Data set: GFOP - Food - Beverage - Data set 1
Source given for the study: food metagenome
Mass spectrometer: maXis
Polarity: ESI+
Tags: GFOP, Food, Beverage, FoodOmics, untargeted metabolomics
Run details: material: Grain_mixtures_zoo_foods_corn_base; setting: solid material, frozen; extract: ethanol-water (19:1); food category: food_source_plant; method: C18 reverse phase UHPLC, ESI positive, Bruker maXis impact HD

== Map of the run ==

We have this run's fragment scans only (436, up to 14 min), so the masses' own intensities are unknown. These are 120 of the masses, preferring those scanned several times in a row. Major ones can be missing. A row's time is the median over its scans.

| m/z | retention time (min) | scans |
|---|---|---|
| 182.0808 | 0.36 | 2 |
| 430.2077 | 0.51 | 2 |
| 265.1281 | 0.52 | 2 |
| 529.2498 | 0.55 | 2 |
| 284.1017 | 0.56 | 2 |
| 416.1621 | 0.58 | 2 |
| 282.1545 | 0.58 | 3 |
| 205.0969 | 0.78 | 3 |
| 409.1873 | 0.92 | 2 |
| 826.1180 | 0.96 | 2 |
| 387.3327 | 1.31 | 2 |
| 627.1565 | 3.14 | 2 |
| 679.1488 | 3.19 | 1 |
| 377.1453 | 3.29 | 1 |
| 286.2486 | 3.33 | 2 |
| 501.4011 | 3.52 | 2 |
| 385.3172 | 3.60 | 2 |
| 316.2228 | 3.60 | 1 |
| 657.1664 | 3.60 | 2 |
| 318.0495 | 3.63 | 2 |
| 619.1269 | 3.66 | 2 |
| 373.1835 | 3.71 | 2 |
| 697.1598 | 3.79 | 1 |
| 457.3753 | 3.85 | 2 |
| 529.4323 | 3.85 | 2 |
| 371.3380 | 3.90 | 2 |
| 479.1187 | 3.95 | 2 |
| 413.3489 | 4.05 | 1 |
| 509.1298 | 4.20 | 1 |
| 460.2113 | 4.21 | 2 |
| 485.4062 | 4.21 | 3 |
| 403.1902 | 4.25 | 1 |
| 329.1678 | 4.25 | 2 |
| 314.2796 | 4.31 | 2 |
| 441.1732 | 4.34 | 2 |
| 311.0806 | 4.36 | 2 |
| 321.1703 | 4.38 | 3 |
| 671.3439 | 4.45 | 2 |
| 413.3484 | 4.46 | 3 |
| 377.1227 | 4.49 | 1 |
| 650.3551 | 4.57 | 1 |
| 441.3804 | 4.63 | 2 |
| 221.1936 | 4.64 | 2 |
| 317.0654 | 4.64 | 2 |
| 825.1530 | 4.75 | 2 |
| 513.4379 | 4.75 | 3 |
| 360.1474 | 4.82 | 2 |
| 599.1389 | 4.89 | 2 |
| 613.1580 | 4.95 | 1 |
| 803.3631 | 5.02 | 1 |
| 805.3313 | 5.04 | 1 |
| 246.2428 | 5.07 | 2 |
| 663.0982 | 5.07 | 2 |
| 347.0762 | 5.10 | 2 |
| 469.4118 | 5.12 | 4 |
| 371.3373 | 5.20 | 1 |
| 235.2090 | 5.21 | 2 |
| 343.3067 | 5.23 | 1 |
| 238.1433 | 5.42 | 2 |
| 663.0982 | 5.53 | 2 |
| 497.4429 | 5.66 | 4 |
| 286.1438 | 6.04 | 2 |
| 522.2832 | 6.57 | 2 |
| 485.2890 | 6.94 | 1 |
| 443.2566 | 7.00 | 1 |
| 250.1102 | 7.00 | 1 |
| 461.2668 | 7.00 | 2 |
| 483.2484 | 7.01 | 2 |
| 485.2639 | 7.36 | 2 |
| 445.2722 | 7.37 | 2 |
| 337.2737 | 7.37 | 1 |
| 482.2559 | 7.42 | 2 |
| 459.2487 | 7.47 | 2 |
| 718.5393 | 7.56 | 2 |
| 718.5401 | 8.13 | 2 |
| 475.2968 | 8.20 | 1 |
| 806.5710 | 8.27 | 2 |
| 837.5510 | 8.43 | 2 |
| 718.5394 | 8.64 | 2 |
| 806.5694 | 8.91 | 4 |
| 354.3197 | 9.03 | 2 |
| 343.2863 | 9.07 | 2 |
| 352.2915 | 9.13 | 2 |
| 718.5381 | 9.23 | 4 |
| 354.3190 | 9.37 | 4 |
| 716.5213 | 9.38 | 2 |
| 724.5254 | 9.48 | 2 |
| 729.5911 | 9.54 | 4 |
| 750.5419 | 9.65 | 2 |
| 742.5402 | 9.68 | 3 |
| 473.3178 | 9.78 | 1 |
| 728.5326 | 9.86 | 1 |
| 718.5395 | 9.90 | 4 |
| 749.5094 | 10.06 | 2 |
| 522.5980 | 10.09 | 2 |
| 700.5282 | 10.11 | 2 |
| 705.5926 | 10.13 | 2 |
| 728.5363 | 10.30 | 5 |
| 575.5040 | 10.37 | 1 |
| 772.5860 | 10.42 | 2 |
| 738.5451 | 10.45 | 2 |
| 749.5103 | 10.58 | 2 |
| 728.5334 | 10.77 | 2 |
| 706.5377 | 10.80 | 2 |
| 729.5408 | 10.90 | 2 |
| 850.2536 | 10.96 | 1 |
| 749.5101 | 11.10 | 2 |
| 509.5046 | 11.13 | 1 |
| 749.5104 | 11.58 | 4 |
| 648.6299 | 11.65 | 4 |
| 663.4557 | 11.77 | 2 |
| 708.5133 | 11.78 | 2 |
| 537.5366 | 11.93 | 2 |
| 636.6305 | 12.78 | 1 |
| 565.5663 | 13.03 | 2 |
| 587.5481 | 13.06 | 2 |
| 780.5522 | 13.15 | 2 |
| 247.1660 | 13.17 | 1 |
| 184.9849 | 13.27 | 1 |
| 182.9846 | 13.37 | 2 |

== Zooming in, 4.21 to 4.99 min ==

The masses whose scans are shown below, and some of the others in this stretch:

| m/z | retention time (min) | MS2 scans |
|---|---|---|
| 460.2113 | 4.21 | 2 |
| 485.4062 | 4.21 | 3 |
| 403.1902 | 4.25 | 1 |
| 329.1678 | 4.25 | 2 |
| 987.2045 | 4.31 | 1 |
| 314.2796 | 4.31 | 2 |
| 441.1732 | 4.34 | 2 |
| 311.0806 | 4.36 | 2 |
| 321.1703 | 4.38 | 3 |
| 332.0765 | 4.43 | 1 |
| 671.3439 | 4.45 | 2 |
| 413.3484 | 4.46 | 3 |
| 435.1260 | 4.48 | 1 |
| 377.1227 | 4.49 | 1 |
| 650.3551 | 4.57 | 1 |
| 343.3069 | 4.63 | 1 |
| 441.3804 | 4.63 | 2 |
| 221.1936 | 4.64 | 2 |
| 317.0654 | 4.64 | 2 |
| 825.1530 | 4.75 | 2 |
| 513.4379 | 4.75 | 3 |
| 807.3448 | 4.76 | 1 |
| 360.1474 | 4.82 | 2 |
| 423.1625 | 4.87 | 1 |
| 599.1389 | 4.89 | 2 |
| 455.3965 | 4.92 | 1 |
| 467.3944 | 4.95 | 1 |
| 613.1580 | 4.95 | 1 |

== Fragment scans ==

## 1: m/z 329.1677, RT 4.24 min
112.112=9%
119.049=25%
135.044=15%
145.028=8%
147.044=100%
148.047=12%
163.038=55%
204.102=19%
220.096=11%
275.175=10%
By mass alone: 112.112 C7H14N+.

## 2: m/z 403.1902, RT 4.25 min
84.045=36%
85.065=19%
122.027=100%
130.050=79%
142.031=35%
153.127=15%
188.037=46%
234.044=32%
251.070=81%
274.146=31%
Ion C18H31N2O6S+, likely [M+H]+ of C18H30N2O6S; structure open. Likely class: Carboxylic acids and derivatives.
Peak formulas, by exact mass: 274.146 = C13H24NO3S+; 251.070 = C8H15N2O5S+; 234.044 = C8H12NO5S+; 188.037 = C7H10NO3S+; 153.127 = C10H17O+; 142.031 = C6H8NOS+; 130.050 = C5H8NO3+; 122.027 = C3H8NO2S+; 85.065 = C5H9O+; 84.045 = C4H6NO+

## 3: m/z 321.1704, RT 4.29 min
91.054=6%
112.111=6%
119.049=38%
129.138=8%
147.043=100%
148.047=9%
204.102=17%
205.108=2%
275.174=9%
Formula candidates: C19H21N4O+ 0.63. If right, neutral C19H20N4O, [M+H]+. Assuming C19H21N4O+: fragment formulas: 119.049 C8H7O+, 112.111 C7H14N+, 91.054 C7H7+.

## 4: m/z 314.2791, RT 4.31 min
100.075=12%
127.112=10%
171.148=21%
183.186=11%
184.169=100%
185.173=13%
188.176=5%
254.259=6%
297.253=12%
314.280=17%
Ion C17H36N3O2+, likely [M+H]+ of C17H35N3O2; structure open.
Peak formulas, by exact mass: 314.280 = C17H36N3O2+ precursor; 297.253 = C17H33N2O2+ (loss of NH3); 254.259 = C15H32N3+ (loss of C2H4O2); 188.176 = C9H22N3O+; 184.169 = C11H22NO+; 183.186 = C11H23N2+; 171.148 = C9H19N2O+; 127.112 = C8H15O+; 100.075 = C5H10NO+

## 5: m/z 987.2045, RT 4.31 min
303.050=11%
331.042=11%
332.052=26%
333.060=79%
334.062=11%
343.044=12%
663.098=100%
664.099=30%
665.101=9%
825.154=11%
Precursor loses C6H10O5 to 825.154, C12H20O10 to 663.098.

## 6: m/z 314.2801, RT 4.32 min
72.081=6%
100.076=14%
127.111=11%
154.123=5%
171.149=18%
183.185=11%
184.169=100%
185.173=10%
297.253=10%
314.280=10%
Ion C17H36N3O2+, likely [M+H]+ of C17H35N3O2; structure open.
Peak formulas, by exact mass: 314.280 = C17H36N3O2+ precursor; 297.253 = C17H33N2O2+ (loss of NH3); 184.169 = C11H22NO+; 183.185 = C11H23N2+; 171.149 = C9H19N2O+; 154.123 = C9H16NO+; 127.111 = C8H15O+; 100.076 = C5H10NO+; 72.081 = C4H10N+

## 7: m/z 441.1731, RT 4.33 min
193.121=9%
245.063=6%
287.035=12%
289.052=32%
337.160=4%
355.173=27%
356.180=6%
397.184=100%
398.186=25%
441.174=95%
Ion C19H30NaO10+, likely [M+Na]+ of C19H30O10; structure open.
Peak formulas, by exact mass: 441.174 = C19H30NaO10+ precursor; 397.184 = C18H30NaO8+ (loss of CO2); 355.173 = C16H28NaO7+ (loss of C3H2O3); 337.160 = C16H26NaO6+; 289.052 = C9H14NaO9+; 245.063 = C8H14NaO7+; 193.121 = C12H17O2+
Structure candidates for C19H30O10 [M+Na]+, most likely first: 9% CC(C)C1=CC(OC2OC(COC(=O)CC(=O)O)C(O)C(O)C2O)C(C)(O)CC1; 4% C=CC(C)(O)CCC=C(C)COC1OC(COC(=O)CC(=O)O)C(O)C(O)C1O (in silico); 87% other

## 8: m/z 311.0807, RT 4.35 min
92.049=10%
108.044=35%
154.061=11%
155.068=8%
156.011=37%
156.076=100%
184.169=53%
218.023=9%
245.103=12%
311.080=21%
[M+H]+ of C12H14N4O4S, probably Sulfadimethoxine, COc1cc(NS(=O)(=O)c2ccc(N)cc2)nc(OC)n1. Likely class: Benzene and substituted derivatives.
Peak formulas, by exact mass: 311.080 = C12H15N4O4S+ precursor; 245.103 = C12H13N4O2+ (loss of H2O2S); 218.023 = C6H8N3O4S+ from *S(=O)(=O)Nc1cc(OC)nc(OC)n1; 156.076 = C6H10N3O2+ from *Nc1cc(OC)nc(OC)n1; 156.011 = C6H6NO2S+ from *S(=O)(=O)c1ccc(N)cc1; 154.061 = C6H8N3O2+ from *Nc1cc(OC)nc(OC)n1; 108.044 = C6H6NO+; 92.049 = C6H6N+ from *c1ccc(N)cc1
Structure candidates for C12H14N4O4S [M+H]+, most likely first: 76% Sulfadimethoxine, COc1cc(NS(=O)(=O)c2ccc(N)cc2)nc(OC)n1; 9% sulphamoprine, COc1cc(OC)nc(NS(=O)(=O)c2ccc(N)cc2)n1; 5% Sulfadoxine, COc1ncnc(NS(=O)(=O)c2ccc(N)cc2)c1OC; 10% other

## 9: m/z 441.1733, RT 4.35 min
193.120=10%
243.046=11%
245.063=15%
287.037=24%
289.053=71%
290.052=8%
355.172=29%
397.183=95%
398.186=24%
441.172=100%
Ion C19H30NaO10+, likely [M+Na]+ of C19H30O10; structure open.
Peak formulas, by exact mass: 441.172 = C19H30NaO10+ precursor; 397.183 = C18H30NaO8+ (loss of CO2); 355.172 = C16H28NaO7+ (loss of C3H2O3); 289.053 = C9H14NaO9+; 287.037 = C9H12NaO9+; 245.063 = C8H14NaO7+; 193.120 = C10H18NaO2+
Structure candidates for C19H30O10 [M+Na]+, most likely first: 17% CC(C)C1=CC(OC2OC(COC(=O)CC(=O)O)C(O)C(O)C2O)C(C)(O)CC1; 5% C=CC(C)(O)CCC=C(C)COC1OC(COC(=O)CC(=O)O)C(O)C(O)C1O (in silico); 78% other

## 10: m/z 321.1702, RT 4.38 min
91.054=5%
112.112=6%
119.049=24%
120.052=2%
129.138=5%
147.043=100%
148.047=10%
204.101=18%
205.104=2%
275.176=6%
By mass alone: 112.112 C7H14N+, 91.054 C7H7+.

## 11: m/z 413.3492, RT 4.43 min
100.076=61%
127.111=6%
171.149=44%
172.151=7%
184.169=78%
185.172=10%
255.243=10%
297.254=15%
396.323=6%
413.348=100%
Ion C22H45N4O3+, likely [M+H]+ of C22H44N4O3; structure open.
Peak formulas, by exact mass: 413.348 = C22H45N4O3+ precursor; 396.323 = C22H42N3O3+ (loss of NH3); 297.254 = C17H33N2O2+; 255.243 = C15H31N2O+; 184.169 = C11H22NO+; 171.149 = C9H19N2O+; 127.111 = C8H15O+; 100.076 = C5H10NO+

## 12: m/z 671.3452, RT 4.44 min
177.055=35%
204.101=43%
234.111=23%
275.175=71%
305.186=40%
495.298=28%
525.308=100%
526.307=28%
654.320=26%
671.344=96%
Ion C38H47N4O7+, likely [M+H]+ of C38H46N4O7; structure open. Likely class: Cinnamic acids and derivatives.
Peak formulas, by exact mass: 671.344 = C38H47N4O7+ precursor; 526.307 = C33H40N3O3+; 305.186 = C17H25N2O3+; 275.175 = C16H23N2O2+; 234.111 = C13H16NO3+; 204.101 = C12H14NO2+; 177.055 = C10H9O3+
Structure candidates for C38H46N4O7 [M+H]+, most likely first: 9% COc1cc(C=CC(=O)NCCCN(CCCCNCCCNC(=O)C=Cc2ccc(O)cc2)C(=O)C=Cc2ccc(O)cc2)ccc1O (in silico); 6% COc1cc(C=CC(=O)N(CCCCNCCCNC(=O)C=Cc2ccc(O)cc2)CCCNC(=O)C=Cc2ccc(O)cc2)ccc1O (in silico); 85% other

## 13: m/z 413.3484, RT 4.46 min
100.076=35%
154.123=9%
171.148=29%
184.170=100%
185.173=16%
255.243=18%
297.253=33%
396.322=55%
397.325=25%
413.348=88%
Ion C22H45N4O3+, likely [M+H]+ of C22H44N4O3; structure open.
Peak formulas, by exact mass: 413.348 = C22H45N4O3+ precursor; 396.322 = C22H42N3O3+ (loss of NH3); 297.253 = C17H33N2O2+; 255.243 = C15H31N2O+; 184.170 = C11H22NO+; 171.148 = C9H19N2O+; 154.123 = C9H16NO+; 100.076 = C5H10NO+

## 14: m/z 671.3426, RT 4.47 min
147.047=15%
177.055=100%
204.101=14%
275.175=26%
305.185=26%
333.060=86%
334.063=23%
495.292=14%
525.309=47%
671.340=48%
Ion formula probably C38H47N4O7+.
Peak formulas, by exact mass: 671.340 = C38H47N4O7+ precursor; 525.309 = C34H41N2O3+; 333.060 = C17H9N4O4+; 305.185 = C17H25N2O3+; 275.175 = C16H23N2O2+; 204.101 = C12H14NO2+; 177.055 = C10H9O3+

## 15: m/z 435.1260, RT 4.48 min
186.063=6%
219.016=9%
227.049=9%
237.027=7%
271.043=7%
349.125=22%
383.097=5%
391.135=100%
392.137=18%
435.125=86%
Ion C19H24NaO10+, likely [M+Na]+ of C19H24O10; structure open.
Peak formulas, by exact mass: 435.125 = C19H24NaO10+ precursor; 391.135 = C18H24NaO8+ (loss of CO2); 383.097 = C17H19O10+ (loss of C2H5Na); 349.125 = C16H22NaO7+ (loss of C3H2O3)
Structure candidates for C19H24O10 [M+Na]+, most likely first: 45% C=CCc1ccc(OC2OC(COC(=O)CC(=O)O)C(O)C(O)C2O)c(OC)c1; 55% other

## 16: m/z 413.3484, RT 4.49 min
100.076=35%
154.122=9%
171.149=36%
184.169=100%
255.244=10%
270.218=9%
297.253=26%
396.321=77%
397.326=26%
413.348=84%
Ion C22H45N4O3+, likely [M+H]+ of C22H44N4O3; structure open.
Peak formulas, by exact mass: 413.348 = C22H45N4O3+ precursor; 396.321 = C22H42N3O3+ (loss of NH3); 297.253 = C17H33N2O2+; 270.218 = C14H28N3O2+; 184.169 = C11H22NO+; 171.149 = C9H19N2O+; 154.122 = C9H16NO+; 100.076 = C5H10NO+

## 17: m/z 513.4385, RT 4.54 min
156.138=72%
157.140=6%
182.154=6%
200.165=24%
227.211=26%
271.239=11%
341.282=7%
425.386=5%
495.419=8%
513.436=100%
Formula candidates: C28H57N4O4+ 0.22.

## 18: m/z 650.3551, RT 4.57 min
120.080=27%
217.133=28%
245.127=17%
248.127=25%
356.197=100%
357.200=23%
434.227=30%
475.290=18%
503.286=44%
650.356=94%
Ion formula probably C35H48N5O7+.
Peak formulas, by exact mass: 650.356 = C35H48N5O7+ precursor; 503.286 = C26H39N4O6+; 475.290 = C25H39N4O5+; 434.227 = C22H32N3O6+; 356.197 = C20H26N3O3+; 248.127 = C14H18NO3+; 245.127 = C14H17N2O2+; 217.133 = C13H17N2O+; 120.080 = C8H10N+

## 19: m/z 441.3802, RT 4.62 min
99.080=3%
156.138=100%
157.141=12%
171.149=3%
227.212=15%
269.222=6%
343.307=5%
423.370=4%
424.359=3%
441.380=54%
Ion C24H49N4O3+, likely [M+H]+ of C24H48N4O3; structure open.
Peak formulas, by exact mass: 441.380 = C24H49N4O3+ precursor; 423.370 = C24H47N4O2+ (loss of H2O); 343.307 = C18H39N4O2+ (loss of C6H10O); 269.222 = C15H29N2O2+; 227.212 = C13H27N2O+; 156.138 = C9H18NO+

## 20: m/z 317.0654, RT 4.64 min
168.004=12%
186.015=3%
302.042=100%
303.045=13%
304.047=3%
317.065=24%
Composition C16H13O7+; not identified further. Likely class: Flavonoids.
Peak formulas, by exact mass: 317.065 = C16H13O7+ precursor; 302.042 = C15H10O7+•; 168.004 = C7H4O5+•

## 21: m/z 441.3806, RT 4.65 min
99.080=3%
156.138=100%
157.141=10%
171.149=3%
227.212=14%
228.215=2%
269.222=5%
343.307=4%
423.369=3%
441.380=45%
Ion C24H49N4O3+, likely [M+H]+ of C24H48N4O3; structure open.
Peak formulas, by exact mass: 441.380 = C24H49N4O3+ precursor; 343.307 = C18H39N4O2+ (loss of C6H10O); 269.222 = C15H29N2O2+; 227.212 = C13H27N2O+; 156.138 = C9H18NO+

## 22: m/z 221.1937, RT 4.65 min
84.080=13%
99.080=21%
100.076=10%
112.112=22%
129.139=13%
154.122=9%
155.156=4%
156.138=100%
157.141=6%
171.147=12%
Not annotated.

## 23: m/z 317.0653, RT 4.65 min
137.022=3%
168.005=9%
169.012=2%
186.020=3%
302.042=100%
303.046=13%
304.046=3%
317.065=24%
Composition C16H13O7+; not identified further. Likely class: Flavonoids.
Peak formulas, by exact mass: 317.065 = C16H13O7+ precursor; 302.042 = C15H10O7+•

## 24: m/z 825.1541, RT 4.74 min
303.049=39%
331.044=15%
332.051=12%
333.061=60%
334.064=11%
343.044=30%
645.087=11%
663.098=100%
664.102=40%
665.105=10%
Precursor loses C6H10O5 to 663.098, C6H12O6 to 645.087.

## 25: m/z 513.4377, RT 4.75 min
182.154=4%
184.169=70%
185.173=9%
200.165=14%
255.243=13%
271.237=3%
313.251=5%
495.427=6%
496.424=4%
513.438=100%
Formula candidates: C28H57N4O4+ 0.82. If right, neutral C28H56N4O4, [M+H]+. Assuming C28H57N4O4+: fragment formulas: 495.427 C28H55N4O3+, 255.243 C15H31N2O+, 200.165 C11H22NO2+, 184.169 C11H22NO+, 182.154 C11H20NO+.

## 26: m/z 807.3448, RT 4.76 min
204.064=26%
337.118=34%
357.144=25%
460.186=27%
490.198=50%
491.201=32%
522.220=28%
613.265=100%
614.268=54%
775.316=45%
Ion C41H51N4O13+, likely [M+H]+ of C41H50N4O13; structure open. Likely class: Tetrapyrroles and derivatives.
Peak formulas, by exact mass: 775.316 = C40H47N4O12+ (loss of CH4O); 614.268 = C31H40N3O10+; 491.201 = C24H31N2O9+; 460.186 = C26H26N3O5+; 357.144 = C19H21N2O5+; 337.118 = C19H17N2O4+; 204.064 = C9H8N4O2+•
Structure candidates for C41H50N4O13 [M+H]+, most likely first: 50% C=CC1=C(C)C(Cc2[nH]c(C3c4[nH]c(Cc5[nH]c(C=O)c(C)c5CCOC5OC(CO)C(O)C(O)C5O)c(C)c4C(=O)C3C(=O)OC)c(CCC(=O)O)c2C)NC1=O; 50% other

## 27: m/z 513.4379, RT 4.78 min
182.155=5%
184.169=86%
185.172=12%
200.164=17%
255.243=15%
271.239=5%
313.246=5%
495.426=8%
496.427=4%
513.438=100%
Formula candidates: C28H57N4O4+ 0.80. If right, neutral C28H56N4O4, [M+H]+. Assuming C28H57N4O4+: assigned product ions: 495.426 C28H55N4O3+, 271.239 C15H31N2O2+, 255.243 C15H31N2O+, 200.164 C11H22NO2+, 184.169 C11H22NO+, 182.155 C11H20NO+.

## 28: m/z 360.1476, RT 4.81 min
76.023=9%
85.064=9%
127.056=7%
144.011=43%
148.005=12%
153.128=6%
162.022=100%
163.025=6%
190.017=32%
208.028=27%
Ion formula probably C16H26NO6S+. Likely class: Carboxylic acids and derivatives.
Peak formulas, by exact mass: 208.028 = C6H10NO5S+; 190.017 = C6H8NO4S+; 162.022 = C5H8NO3S+; 153.128 = C10H17O+; 148.005 = C4H6NO3S+; 144.011 = C5H6NO2S+; 85.064 = C5H9O+

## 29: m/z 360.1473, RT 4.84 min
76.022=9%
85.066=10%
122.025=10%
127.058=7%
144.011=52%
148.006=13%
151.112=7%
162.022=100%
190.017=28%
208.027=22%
Ion formula probably C16H26NO6S+. Likely class: Carboxylic acids and derivatives.
Peak formulas, by exact mass: 208.027 = C6H10NO5S+; 190.017 = C6H8NO4S+; 162.022 = C5H8NO3S+; 151.112 = C10H15O+; 148.006 = C4H6NO3S+; 144.011 = C5H6NO2S+; 127.058 = C7H11S+; 76.022 = C2H6NS+

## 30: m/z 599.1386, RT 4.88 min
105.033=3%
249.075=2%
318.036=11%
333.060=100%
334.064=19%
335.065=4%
Ion C29H27O14+, likely [M+H]+ of C29H26O14; structure open. Likely class: Flavonoids.
Peak formulas, by exact mass: 333.060 = C16H13O8+; 318.036 = C15H10O8+•
Structure candidates for C29H26O14 [M+H]+, most likely first: 13% COc1c(OC2OC(COC(=O)c3ccccc3)C(O)C(O)C2O)cc2oc(-c3ccc(O)c(O)c3)c(O)c(=O)c2c1O (in silico); 87% other

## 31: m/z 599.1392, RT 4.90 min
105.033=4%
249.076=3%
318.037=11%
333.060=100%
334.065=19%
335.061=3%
Ion C29H27O14+, likely [M+H]+ of C29H26O14; structure open. Likely class: Flavonoids.
Peak formulas, by exact mass: 333.060 = C16H13O8+; 318.037 = C15H10O8+•
Structure candidates for C29H26O14 [M+H]+, most likely first: 13% COc1c(OC2OC(COC(=O)c3ccccc3)C(O)C(O)C2O)cc2oc(-c3ccc(O)c(O)c3)c(O)c(=O)c2c1O (in silico); 87% other

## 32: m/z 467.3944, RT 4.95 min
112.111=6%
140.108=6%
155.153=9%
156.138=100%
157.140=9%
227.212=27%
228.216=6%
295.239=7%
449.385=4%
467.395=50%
Formula candidates: C26H51N4O3+ 0.70. If right, neutral C26H50N4O3, [M+H]+. Assuming C26H51N4O3+: assigned ions: 449.385 C26H49N4O2+, 295.239 C17H31N2O2+, 227.212 C13H27N2O+, 156.138 C9H18NO+.

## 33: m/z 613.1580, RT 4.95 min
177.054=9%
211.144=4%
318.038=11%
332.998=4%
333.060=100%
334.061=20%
Ion C21H34NaO19+, likely [M+Na]+ of C21H34O19; structure open. Another ion of the same compound would help confirm this.
Peak formulas, by exact mass: 333.060 = C16H13O8+; 318.038 = C15H10O8+•; 177.054 = C10H9O3+

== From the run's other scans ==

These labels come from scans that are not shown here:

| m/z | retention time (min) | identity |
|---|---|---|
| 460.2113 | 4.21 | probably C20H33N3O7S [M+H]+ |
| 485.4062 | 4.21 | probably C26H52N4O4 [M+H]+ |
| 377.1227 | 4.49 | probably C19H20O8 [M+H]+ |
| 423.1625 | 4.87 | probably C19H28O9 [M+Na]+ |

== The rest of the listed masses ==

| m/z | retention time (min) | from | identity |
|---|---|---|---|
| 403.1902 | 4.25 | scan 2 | probably C18H30N2O6S [M+H]+ |
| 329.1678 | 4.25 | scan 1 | unlabelled |
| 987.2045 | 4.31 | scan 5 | unlabelled |
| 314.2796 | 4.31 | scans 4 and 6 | probably C17H35N3O2 [M+H]+ |
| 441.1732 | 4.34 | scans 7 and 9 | probably C19H30O10 [M+Na]+ |
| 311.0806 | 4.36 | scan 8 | likely Sulfadimethoxine, C12H14N4O4S [M+H]+, often an added standard |
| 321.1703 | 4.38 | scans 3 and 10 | unlabelled |
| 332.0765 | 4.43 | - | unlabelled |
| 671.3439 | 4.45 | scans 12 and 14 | probably C38H46N4O7 [M+H]+ |
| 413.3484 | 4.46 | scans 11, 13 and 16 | probably C22H44N4O3 [M+H]+ |
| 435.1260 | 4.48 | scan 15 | probably C19H24O10 [M+Na]+ |
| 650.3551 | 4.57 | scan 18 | tentatively C35H48N5O7+ |
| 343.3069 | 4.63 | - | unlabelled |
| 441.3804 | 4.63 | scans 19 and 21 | probably C24H48N4O3 [M+H]+ |
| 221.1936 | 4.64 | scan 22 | unlabelled |
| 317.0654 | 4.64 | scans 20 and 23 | C16H13O7+ |
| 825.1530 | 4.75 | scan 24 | unlabelled |
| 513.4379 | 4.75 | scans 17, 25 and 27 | unlabelled |
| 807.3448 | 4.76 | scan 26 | probably C41H50N4O13 [M+H]+ |
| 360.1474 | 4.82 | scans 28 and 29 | tentatively C16H26NO6S+ |
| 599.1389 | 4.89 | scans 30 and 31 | probably C29H26O14 [M+H]+ |
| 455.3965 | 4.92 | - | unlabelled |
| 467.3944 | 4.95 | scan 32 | unlabelled |
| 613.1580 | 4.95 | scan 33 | probably C21H34O19 [M+Na]+ |